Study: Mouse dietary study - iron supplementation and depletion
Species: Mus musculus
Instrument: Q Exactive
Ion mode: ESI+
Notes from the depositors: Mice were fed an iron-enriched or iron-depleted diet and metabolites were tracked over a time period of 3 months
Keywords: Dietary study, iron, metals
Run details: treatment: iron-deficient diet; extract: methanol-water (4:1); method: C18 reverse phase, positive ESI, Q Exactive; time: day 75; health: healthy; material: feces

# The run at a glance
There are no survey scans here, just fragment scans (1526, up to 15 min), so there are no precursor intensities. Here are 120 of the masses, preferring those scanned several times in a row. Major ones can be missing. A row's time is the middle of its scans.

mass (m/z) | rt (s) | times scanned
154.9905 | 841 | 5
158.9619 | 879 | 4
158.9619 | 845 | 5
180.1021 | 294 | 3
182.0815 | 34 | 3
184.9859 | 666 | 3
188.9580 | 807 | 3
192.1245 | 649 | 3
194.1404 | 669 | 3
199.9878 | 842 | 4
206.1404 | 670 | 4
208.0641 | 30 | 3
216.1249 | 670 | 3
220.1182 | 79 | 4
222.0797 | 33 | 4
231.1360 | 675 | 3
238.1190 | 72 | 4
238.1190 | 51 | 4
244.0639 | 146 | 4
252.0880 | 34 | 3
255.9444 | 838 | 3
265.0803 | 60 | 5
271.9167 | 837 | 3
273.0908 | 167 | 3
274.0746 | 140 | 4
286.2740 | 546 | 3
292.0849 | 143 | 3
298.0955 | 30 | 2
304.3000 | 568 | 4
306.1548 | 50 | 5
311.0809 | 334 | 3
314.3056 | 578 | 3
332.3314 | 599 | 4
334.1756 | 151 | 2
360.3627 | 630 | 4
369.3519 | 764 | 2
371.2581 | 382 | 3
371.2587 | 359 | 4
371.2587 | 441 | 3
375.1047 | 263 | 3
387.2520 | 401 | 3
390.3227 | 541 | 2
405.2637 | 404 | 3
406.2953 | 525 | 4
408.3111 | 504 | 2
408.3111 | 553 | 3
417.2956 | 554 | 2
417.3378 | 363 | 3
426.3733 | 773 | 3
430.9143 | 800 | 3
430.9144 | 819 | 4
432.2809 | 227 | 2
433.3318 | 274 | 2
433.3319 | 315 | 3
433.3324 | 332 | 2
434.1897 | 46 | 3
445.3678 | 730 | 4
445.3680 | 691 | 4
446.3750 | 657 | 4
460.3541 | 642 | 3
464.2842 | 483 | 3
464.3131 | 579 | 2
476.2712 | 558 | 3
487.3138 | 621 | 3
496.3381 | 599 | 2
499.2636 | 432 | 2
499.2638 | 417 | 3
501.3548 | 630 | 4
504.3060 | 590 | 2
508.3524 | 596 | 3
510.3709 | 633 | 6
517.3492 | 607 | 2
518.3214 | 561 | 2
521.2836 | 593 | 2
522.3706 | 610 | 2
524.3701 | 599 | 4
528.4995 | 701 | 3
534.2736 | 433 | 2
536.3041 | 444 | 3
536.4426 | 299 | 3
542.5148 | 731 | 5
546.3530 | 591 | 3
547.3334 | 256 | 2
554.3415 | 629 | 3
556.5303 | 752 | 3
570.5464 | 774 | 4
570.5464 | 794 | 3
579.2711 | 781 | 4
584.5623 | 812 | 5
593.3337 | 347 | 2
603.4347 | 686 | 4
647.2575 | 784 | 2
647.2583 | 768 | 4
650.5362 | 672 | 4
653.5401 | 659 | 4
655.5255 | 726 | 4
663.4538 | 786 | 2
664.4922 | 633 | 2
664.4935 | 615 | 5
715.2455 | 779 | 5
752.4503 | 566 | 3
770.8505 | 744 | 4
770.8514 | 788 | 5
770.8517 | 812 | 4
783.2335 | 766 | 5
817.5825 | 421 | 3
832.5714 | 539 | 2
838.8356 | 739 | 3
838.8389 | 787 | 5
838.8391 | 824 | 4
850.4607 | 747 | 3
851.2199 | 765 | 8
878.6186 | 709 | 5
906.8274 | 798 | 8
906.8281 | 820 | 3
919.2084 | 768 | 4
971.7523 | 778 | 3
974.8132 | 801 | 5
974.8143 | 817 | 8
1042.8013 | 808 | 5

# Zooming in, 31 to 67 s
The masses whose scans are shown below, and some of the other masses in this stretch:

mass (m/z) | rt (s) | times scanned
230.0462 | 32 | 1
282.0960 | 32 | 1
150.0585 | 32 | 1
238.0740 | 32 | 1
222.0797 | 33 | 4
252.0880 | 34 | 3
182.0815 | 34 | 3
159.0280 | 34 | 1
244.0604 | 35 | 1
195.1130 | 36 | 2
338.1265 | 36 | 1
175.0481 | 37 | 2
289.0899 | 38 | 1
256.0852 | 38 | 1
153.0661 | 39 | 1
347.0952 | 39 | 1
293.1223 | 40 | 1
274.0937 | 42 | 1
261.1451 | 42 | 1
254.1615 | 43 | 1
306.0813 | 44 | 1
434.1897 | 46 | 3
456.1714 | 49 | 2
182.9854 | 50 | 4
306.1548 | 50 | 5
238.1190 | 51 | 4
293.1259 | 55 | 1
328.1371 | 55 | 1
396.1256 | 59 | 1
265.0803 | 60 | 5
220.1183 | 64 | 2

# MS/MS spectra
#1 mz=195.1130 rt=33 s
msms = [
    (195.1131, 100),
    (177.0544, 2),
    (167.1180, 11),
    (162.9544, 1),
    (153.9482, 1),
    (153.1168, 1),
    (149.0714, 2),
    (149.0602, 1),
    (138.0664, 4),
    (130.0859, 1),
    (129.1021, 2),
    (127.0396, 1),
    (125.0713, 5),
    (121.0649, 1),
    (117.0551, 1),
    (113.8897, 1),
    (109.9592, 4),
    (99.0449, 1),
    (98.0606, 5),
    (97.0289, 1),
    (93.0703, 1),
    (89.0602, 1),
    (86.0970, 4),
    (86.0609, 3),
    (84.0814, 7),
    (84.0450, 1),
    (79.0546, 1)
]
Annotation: Ion formula C10H15N2O2+; adduct and structure open. (p = 0.95).
Fragment ions: 79.0546: C6H7+; 84.0450: C4H6NO+; 84.0814: C5H10N+; 86.0609: C4H8NO+; 86.0970: C5H12N+; 93.0703: C7H9+; 97.0289: C5H5O2+ (loss of C5H10N2); 98.0606: C5H8NO+ (loss of C5H7NO); 99.0449: C5H7O2+ (loss of C5H8N2); 121.0649: C8H9O+ (loss of C2H6N2O); 125.0713: C6H9N2O+ (loss of C4H6O); 129.1021: C6H13N2O+ (loss of C4H2O); 130.0859: C6H12NO2+ (loss of C4H3N); 149.0602: C9H9O2+ (loss of CH6N2); 149.0714: C8H9N2O+ (loss of C2H6O); 167.1180: C9H15N2O+ (loss of CO); 195.1131: precursor
Candidates for C10H14N2O2 [M+H]+, with the chance of each: 0.10 O=C1C2CCCN2C(=O)C2CCCN12; 0.90 something else

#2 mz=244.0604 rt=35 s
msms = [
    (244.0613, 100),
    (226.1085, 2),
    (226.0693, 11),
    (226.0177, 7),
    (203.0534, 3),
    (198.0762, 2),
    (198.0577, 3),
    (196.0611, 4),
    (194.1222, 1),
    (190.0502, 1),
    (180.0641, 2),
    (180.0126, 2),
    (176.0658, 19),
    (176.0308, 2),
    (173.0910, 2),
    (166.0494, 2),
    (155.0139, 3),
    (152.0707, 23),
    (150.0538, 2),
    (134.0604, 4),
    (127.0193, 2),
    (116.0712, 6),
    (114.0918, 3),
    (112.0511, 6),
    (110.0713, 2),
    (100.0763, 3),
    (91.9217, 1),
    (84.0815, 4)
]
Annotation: Ion formula C8H15NNaO4S+; adduct and structure open. Another ion of the same compound would help confirm this.

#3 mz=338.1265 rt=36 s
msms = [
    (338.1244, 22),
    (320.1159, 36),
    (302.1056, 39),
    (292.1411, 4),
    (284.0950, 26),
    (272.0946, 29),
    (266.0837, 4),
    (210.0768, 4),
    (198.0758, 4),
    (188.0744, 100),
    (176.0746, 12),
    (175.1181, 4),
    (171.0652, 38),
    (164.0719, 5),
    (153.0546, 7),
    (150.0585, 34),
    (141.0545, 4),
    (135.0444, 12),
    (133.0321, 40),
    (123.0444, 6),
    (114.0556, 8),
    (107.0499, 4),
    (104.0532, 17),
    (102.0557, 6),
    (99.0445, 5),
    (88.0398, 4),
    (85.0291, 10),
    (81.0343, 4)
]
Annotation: Tentative composition C13H24NO7S+. (p = 0.73).
Fragment ions: 85.0291: C4H5O2+; 99.0445: C5H7O2+; 102.0557: C4H8NO2+; 104.0532: C4H10NS+; 114.0556: C5H8NO2+; 123.0444: C7H7O2+; 133.0321: C5H9O2S+; 135.0444: C8H7O2+; 141.0545: C7H9O3+; 150.0585: C5H12NO2S+; 153.0546: C8H9O3+; 164.0719: C9H10NO2+; 171.0652: C8H11O4+; 176.0746: C7H14NO2S+; 188.0744: C8H14NO2S+; 284.0950: C13H18NO4S+ (loss of 3 H2O); 302.1056: C13H20NO5S+ (loss of 2 H2O); 320.1159: C13H22NO6S+ (loss of H2O); 338.1244: precursor

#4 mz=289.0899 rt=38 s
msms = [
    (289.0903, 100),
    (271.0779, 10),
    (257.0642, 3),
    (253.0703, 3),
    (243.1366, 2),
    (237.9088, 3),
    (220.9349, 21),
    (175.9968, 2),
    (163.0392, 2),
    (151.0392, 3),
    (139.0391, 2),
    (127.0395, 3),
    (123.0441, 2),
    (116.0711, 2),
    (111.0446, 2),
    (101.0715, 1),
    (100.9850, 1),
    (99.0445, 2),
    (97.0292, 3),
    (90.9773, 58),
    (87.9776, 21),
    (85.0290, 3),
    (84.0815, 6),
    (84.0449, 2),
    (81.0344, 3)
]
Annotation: By mass alone: 127.0395 C6H7O3+, 97.0292 C5H5O2+, 84.0815 C5H10N+.

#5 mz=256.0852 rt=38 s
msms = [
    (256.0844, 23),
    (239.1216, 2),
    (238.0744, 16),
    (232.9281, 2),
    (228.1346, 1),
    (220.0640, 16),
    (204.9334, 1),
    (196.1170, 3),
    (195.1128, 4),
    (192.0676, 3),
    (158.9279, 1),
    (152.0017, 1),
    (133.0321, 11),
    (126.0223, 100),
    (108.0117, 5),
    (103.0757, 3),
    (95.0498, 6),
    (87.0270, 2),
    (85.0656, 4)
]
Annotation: Likely CC(C)(CO)C(O)C(=O)NCCS(=O)(=O)O (C8H17NO6S, [M+H]+). (p = 0.73).
Fragment ions: 95.0498: C6H7O+; 108.0117: C2H6NO2S+; 126.0223: C2H8NO3S+; 133.0321: C5H9O2S+; 220.0640: C8H14NO4S+ (loss of 2 H2O); 238.0744: C8H16NO5S+ (loss of H2O); 256.0844: precursor
Candidates for C8H17NO6S [M+H]+, with the chance of each: 0.73 CC(C)(CO)C(O)C(=O)NCCS(=O)(=O)O; 0.27 something else

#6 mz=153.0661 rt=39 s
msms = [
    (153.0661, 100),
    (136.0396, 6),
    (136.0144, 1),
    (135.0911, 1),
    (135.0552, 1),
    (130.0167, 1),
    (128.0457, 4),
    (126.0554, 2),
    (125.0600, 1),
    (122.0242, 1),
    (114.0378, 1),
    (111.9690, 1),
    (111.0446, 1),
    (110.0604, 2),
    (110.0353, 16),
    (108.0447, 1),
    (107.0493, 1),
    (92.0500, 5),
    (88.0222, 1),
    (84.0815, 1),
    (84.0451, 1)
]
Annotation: Ion formula C7H9N2O2+; adduct and structure open.

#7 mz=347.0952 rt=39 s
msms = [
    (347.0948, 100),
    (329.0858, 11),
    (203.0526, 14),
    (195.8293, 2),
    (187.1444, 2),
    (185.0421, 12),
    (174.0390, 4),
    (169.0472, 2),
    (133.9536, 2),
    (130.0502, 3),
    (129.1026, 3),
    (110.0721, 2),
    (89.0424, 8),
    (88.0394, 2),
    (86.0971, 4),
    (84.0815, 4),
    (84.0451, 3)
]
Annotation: Precursor loses H2O to 329.0858, C6H10O5 to 185.0421. By mass alone: 130.0502 C5H8NO3+, 129.1026 C6H13N2O+, 88.0394 C3H6NO2+, 86.0971 C5H12N+, 84.0815 C5H10N+, 84.0451 C4H6NO+. Possible markers: 86.0971 (leucine or isoleucine immonium), 84.0815 (lysine or pipecolate immonium), 84.0451 (glutamate or glutamine fragment).

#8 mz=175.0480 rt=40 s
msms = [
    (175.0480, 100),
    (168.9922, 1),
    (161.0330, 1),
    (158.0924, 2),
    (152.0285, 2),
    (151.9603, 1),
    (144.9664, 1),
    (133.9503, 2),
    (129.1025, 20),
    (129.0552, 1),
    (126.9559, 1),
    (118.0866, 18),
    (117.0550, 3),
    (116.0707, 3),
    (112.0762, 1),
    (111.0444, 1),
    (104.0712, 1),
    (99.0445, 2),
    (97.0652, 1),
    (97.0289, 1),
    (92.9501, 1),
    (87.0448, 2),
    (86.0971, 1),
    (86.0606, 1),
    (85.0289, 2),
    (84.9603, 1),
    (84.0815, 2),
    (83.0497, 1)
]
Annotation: Ion formula C7H8N2NaO2+; adduct and structure open. Another ion of the same compound would help confirm this.

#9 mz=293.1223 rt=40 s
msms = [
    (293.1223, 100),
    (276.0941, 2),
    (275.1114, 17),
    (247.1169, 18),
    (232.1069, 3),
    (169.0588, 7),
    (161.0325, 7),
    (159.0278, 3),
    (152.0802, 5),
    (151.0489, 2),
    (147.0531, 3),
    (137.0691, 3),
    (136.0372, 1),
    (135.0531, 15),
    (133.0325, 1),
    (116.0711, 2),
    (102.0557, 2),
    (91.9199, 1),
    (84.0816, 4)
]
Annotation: C11H18N4NaO4+; most likely C11H18N4O4 as [M+Na]+. No structure assigned. (p = 0.94). Likely class: Carboxylic acids and derivatives.
Fragment ions: 84.0816: C5H10N+; 102.0557: C4H8NO2+; 116.0711: C5H10NO2+; 135.0531: C5H8N2NaO+; 136.0372: C5H7NNaO2+; 137.0691: C5H10N2NaO+; 147.0531: C6H8N2NaO+; 151.0489: C5H8N2NaO2+; 152.0802: C5H11N3NaO+; 159.0278: C5H4N4NaO+; 161.0325: C6H6N2NaO2+; 169.0588: C5H10N2NaO3+; 232.1069: C10H15N3NaO2+ (loss of CH3NO2); 247.1169: C10H16N4NaO2+ (loss of CH2O2); 275.1114: C11H16N4NaO3+ (loss of H2O); 293.1223: precursor

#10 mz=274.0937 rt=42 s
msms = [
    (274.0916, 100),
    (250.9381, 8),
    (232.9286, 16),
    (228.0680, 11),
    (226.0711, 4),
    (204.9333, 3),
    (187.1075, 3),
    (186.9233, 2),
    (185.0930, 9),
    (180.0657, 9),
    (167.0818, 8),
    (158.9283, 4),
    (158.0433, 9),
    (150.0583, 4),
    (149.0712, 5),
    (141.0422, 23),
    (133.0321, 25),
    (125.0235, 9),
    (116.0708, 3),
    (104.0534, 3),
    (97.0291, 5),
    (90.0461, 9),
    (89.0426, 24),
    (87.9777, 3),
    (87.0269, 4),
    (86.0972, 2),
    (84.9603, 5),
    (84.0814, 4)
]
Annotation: By mass alone: 167.0818 C8H11N2O2+, 125.0235 C6H5O3+, 116.0708 C5H10NO2+, 97.0291 C5H5O2+, 86.0972 C5H12N+, 84.0814 C5H10N+. Possible markers: 84.0814 (lysine or pipecolate immonium).

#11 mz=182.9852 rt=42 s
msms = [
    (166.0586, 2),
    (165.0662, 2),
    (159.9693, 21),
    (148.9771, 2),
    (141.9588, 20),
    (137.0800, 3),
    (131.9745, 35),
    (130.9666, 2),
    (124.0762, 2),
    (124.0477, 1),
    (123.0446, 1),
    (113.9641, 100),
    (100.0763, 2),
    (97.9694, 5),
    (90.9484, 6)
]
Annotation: Likely inorganic or metal-containing ion. (p = 0.80)

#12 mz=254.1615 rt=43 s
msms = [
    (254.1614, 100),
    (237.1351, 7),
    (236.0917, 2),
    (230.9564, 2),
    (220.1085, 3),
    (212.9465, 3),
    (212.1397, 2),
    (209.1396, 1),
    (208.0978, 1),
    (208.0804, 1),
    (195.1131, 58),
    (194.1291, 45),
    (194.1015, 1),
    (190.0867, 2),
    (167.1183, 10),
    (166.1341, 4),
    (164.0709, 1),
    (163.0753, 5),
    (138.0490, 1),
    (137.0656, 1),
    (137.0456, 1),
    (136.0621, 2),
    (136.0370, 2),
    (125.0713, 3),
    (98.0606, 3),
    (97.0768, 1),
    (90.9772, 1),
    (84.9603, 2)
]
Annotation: [M+H]+ of C11H19N5O2; a weak lead is Verpacamide A, NC(N)=NCCCC1NC(=O)C2CCCN2C1=O or something close to it. (p = 0.58).
Fragment ions: 98.0606: C5H8NO+; 125.0713: C6H9N2O+; 166.1341: C9H16N3+ (loss of C2H4N2O2); 167.1183: C9H15N2O+ (loss of C2H5N3O); 194.1291: C10H16N3O+ (loss of CH4N2O); 195.1131: C10H15N2O2+ (loss of CH5N3); 237.1351: C11H17N4O2+ (loss of NH3); 254.1614: precursor

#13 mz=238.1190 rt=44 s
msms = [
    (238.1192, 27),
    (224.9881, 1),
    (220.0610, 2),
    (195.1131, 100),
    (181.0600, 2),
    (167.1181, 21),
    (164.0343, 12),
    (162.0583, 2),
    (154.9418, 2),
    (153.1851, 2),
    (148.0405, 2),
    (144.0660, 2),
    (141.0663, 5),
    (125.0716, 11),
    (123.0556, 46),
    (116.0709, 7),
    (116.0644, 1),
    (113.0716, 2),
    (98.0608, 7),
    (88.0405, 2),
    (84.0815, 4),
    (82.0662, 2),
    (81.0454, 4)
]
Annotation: C11H16N3O3+; most likely C11H15N3O3 as [M+H]+. No structure assigned. (p = 0.80). Likely class: Carboxylic acids and derivatives.
Fragment ions: 81.0454: C4H5N2+; 98.0608: C5H8NO+; 116.0709: C5H10NO2+; 123.0556: C6H7N2O+; 125.0716: C6H9N2O+; 141.0663: C6H9N2O2+ (loss of C5H7NO); 164.0343: C8H6NO3+ (loss of C3H10N2); 167.1181: C9H15N2O+ (loss of C2HNO2); 195.1131: C10H15N2O2+ (loss of HNCO); 238.1192: precursor
Candidates for C11H15N3O3 [M+H]+, with the chance of each: 0.20 O=C(O)C1CCCN1C(=O)CCc1c[nH]cn1 (in silico); 0.80 something else

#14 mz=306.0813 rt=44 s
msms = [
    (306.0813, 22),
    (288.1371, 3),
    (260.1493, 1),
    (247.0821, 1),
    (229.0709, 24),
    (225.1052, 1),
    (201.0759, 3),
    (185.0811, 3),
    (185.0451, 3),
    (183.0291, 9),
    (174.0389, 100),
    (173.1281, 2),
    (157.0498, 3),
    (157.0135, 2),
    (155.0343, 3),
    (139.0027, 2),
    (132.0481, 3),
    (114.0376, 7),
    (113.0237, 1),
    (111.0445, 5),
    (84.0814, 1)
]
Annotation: C10H13N5NaO5+; most likely C10H13N5O5 as [M+Na]+. No structure assigned. A better scan would help confirm this. (p = 0.74).
Fragment ions: 111.0445: C6H7O2+; 174.0389: C5H5N5NaO+; 229.0709: C9H10N4NaO2+ (loss of CH3NO3); 306.0813: precursor
Candidates for C10H13N5O5 [M+Na]+, with the chance of each: 0.20 Guanosine, Nc1nc2c(ncn2C2OC(CO)C(O)C2O)c(=O)[nH]1; 0.80 something else

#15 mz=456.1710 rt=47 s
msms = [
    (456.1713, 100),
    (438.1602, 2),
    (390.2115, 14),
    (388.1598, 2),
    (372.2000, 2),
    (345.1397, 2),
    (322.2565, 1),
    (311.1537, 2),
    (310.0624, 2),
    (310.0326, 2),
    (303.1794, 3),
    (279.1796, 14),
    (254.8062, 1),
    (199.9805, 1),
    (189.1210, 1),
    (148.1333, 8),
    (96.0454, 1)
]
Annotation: C17H31N5NaO4S2+; most likely C17H31N5O4S2 as [M+Na]+. No structure assigned. Another ion of the same compound would help confirm this. (p = 0.81).
Fragment ions: 96.0454: C5H6NO+; 148.1333: C7H18NO2+; 279.1796: C12H24N4NaO2+; 303.1794: C14H24N4NaO2+; 310.0624: C6H17N5NaO4S2+; 311.1537: C14H23N4O2S+; 345.1397: C12H26N4NaO2S2+; 390.2115: C17H29N5NaO4+ (loss of H2S2); 438.1602: C17H29N5NaO3S2+ (loss of H2O); 456.1713: precursor

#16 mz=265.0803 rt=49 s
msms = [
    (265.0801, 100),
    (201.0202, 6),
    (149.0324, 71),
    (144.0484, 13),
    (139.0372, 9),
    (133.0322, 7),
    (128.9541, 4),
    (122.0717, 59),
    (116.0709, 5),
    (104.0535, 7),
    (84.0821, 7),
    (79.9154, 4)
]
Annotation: Likely Thymidine, Cc1cn(C2CC(O)C(CO)O2)c(=O)[nH]c1=O (C10H14N2O5, [M+Na]+). (p = 0.75).
Fragment ions: 116.0709: C5H10NO2+; 139.0372: C5H8NaO3+; 149.0324: C5H6N2NaO2+; 265.0801: precursor
Candidates for C10H14N2O5 [M+Na]+, with the chance of each: 0.75 Thymidine, Cc1cn(C2CC(O)C(CO)O2)c(=O)[nH]c1=O; 0.25 something else

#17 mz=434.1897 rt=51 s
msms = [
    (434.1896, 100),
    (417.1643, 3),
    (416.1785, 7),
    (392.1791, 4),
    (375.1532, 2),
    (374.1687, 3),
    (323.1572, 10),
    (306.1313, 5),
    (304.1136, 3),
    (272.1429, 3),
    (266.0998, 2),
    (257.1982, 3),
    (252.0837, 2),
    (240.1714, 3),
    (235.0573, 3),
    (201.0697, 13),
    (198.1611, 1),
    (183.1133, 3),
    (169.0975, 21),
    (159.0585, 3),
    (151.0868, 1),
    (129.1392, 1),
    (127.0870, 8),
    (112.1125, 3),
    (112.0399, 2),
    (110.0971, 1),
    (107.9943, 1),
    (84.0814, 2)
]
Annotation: Elutes with scan 15, and together they fit one molecule, C17H31N5O4S2, as [M+Na]+ there and [M+H]+ here. That would make the ion C17H32N5O4S2+.
Fragment ions: 84.0814: C5H10N+; 107.9943: C2H6NS2+; 110.0971: C7H12N+; 112.0399: C5H6NO2+; 112.1125: C7H14N+; 127.0870: C6H11N2O+; 129.1392: C7H17N2+; 151.0868: C8H11N2O+; 159.0585: C6H11N2OS+; 169.0975: C8H13N2O2+; 183.1133: C9H15N2O2+; 198.1611: C10H20N3O+; 240.1714: C12H22N3O2+; 252.0837: C8H18N3O2S2+; 257.1982: C12H25N4O2+; 266.0998: C9H20N3O2S2+; 272.1429: C12H22N3O2S+; 306.1313: C12H24N3O2S2+; 323.1572: C12H27N4O2S2+; 374.1687: C15H28N5O2S2+ (loss of C2H4O2); 375.1532: C15H27N4O3S2+ (loss of C2H5NO); 392.1791: C15H30N5O3S2+ (loss of C2H2O); 416.1785: C17H30N5O3S2+ (loss of H2O); 417.1643: C17H29N4O4S2+ (loss of NH3); 434.1896: precursor

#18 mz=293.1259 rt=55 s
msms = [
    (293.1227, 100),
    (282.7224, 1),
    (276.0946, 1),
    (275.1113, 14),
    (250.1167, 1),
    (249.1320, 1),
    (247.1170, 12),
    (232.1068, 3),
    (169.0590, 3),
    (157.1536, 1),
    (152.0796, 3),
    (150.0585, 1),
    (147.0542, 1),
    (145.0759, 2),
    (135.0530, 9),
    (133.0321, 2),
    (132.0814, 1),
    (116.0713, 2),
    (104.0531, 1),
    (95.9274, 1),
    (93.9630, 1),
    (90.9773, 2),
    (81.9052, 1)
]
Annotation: By mass alone: 145.0759 C9H9N2+, 132.0814 C9H10N+, 116.0713 C5H10NO2+.

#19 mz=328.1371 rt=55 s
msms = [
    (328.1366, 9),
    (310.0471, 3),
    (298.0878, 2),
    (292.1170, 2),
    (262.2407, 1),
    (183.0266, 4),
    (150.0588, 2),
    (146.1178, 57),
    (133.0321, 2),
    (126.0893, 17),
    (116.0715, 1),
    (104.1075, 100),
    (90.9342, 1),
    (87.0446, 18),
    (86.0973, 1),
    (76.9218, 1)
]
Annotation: Tentative composition C13H23NNaO7+. Another ion of the same compound would help confirm this. (p = 0.79).
Fragment ions: 87.0446: C4H7O2+; 104.1075: C5H14NO+; 126.0893: C5H13NNaO+; 146.1178: C7H16NO2+; 328.1366: precursor

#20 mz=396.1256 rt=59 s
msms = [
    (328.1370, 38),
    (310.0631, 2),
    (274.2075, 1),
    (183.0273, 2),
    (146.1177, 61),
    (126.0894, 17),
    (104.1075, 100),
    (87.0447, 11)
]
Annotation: By mass alone: 146.1177 C7H16NO2+, 104.1075 C5H14NO+, 87.0447 C4H7O2+. Possible markers: 104.1075 (choline). Candidate ion formulas, none certain: C16H23NNaO9+, score 0.13.

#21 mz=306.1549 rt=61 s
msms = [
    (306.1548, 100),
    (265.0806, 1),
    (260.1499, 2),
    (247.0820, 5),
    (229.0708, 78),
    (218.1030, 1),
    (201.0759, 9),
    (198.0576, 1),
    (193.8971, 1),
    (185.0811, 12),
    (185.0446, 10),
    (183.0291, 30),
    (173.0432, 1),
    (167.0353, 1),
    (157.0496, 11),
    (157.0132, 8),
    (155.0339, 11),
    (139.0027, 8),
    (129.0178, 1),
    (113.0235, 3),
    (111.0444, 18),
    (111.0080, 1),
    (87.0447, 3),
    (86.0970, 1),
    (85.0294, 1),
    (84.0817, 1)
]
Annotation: Tentative composition C13H24NO7+. (p = 0.81).
Fragment ions: 111.0444: C6H7O2+; 155.0339: C7H7O4+; 157.0132: C6H5O5+; 157.0496: C7H9O4+; 185.0811: C9H13O4+; 201.0759: C9H13O5+; 229.0708: C10H13O6+; 247.0820: C10H15O7+ (loss of C3H9N); 306.1548: precursor

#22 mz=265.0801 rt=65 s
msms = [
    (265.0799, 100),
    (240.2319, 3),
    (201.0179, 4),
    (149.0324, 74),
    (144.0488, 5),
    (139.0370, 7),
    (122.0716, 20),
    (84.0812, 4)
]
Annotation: Likely Thymidine, Cc1cn(C2CC(O)C(CO)O2)c(=O)[nH]c1=O (C10H14N2O5, [M+Na]+). (p = 0.77).
Fragment ions: 84.0812: C5H10N+; 139.0370: C5H8NaO3+; 149.0324: C5H6N2NaO2+; 265.0799: precursor
Candidates for C10H14N2O5 [M+Na]+, with the chance of each: 0.77 Thymidine, Cc1cn(C2CC(O)C(CO)O2)c(=O)[nH]c1=O; 0.23 something else

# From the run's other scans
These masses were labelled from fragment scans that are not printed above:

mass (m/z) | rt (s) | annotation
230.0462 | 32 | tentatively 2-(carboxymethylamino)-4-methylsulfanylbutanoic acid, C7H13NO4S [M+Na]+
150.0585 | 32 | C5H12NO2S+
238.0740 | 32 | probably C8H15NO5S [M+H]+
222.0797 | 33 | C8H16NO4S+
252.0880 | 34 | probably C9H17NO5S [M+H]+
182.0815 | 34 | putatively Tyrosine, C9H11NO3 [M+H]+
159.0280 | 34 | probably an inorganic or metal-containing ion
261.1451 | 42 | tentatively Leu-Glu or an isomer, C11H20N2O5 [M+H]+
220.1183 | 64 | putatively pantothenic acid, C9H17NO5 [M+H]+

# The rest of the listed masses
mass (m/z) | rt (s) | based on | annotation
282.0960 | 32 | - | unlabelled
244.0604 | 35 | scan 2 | probably C8H15NNaO4S+
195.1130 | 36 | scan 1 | C10H15N2O2+
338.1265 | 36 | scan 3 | tentatively C13H24NO7S+
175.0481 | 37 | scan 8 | probably C7H8N2NaO2+
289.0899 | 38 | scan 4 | unlabelled
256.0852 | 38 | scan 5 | likely CC(C)(CO)C(O)C(=O)NCCS(=O)(=O)O, C8H17NO6S [M+H]+
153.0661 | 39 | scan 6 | probably C7H9N2O2+
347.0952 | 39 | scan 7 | unlabelled
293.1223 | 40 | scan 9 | probably C11H18N4O4 [M+Na]+
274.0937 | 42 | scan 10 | unlabelled
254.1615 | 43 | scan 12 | tentatively Verpacamide A or an isomer, C11H19N5O2 [M+H]+
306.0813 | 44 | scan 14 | probably C10H13N5O5 [M+Na]+
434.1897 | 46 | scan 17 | probably C17H31N5O4S2 [M+H]+
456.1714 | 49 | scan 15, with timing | probably [M+Na]+ of the molecule that gives 434.1897 (C17H31N5O4S2)
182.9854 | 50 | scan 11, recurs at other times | probably an inorganic or metal-containing ion (perhaps background, or a peak's tail)
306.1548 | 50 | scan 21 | tentatively C13H24NO7+
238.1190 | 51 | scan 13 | probably C11H15N3O3 [M+H]+
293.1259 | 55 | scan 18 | unlabelled
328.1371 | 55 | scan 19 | tentatively C13H23NNaO7+
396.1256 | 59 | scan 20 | unlabelled
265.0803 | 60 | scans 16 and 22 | likely Thymidine, C10H14N2O5 [M+Na]+

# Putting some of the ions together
- At 46 s, 2 masses probably come from one molecule, C17H31N5O4S2: 434.1897 [M+H]+ and 456.1714 [M+Na]+.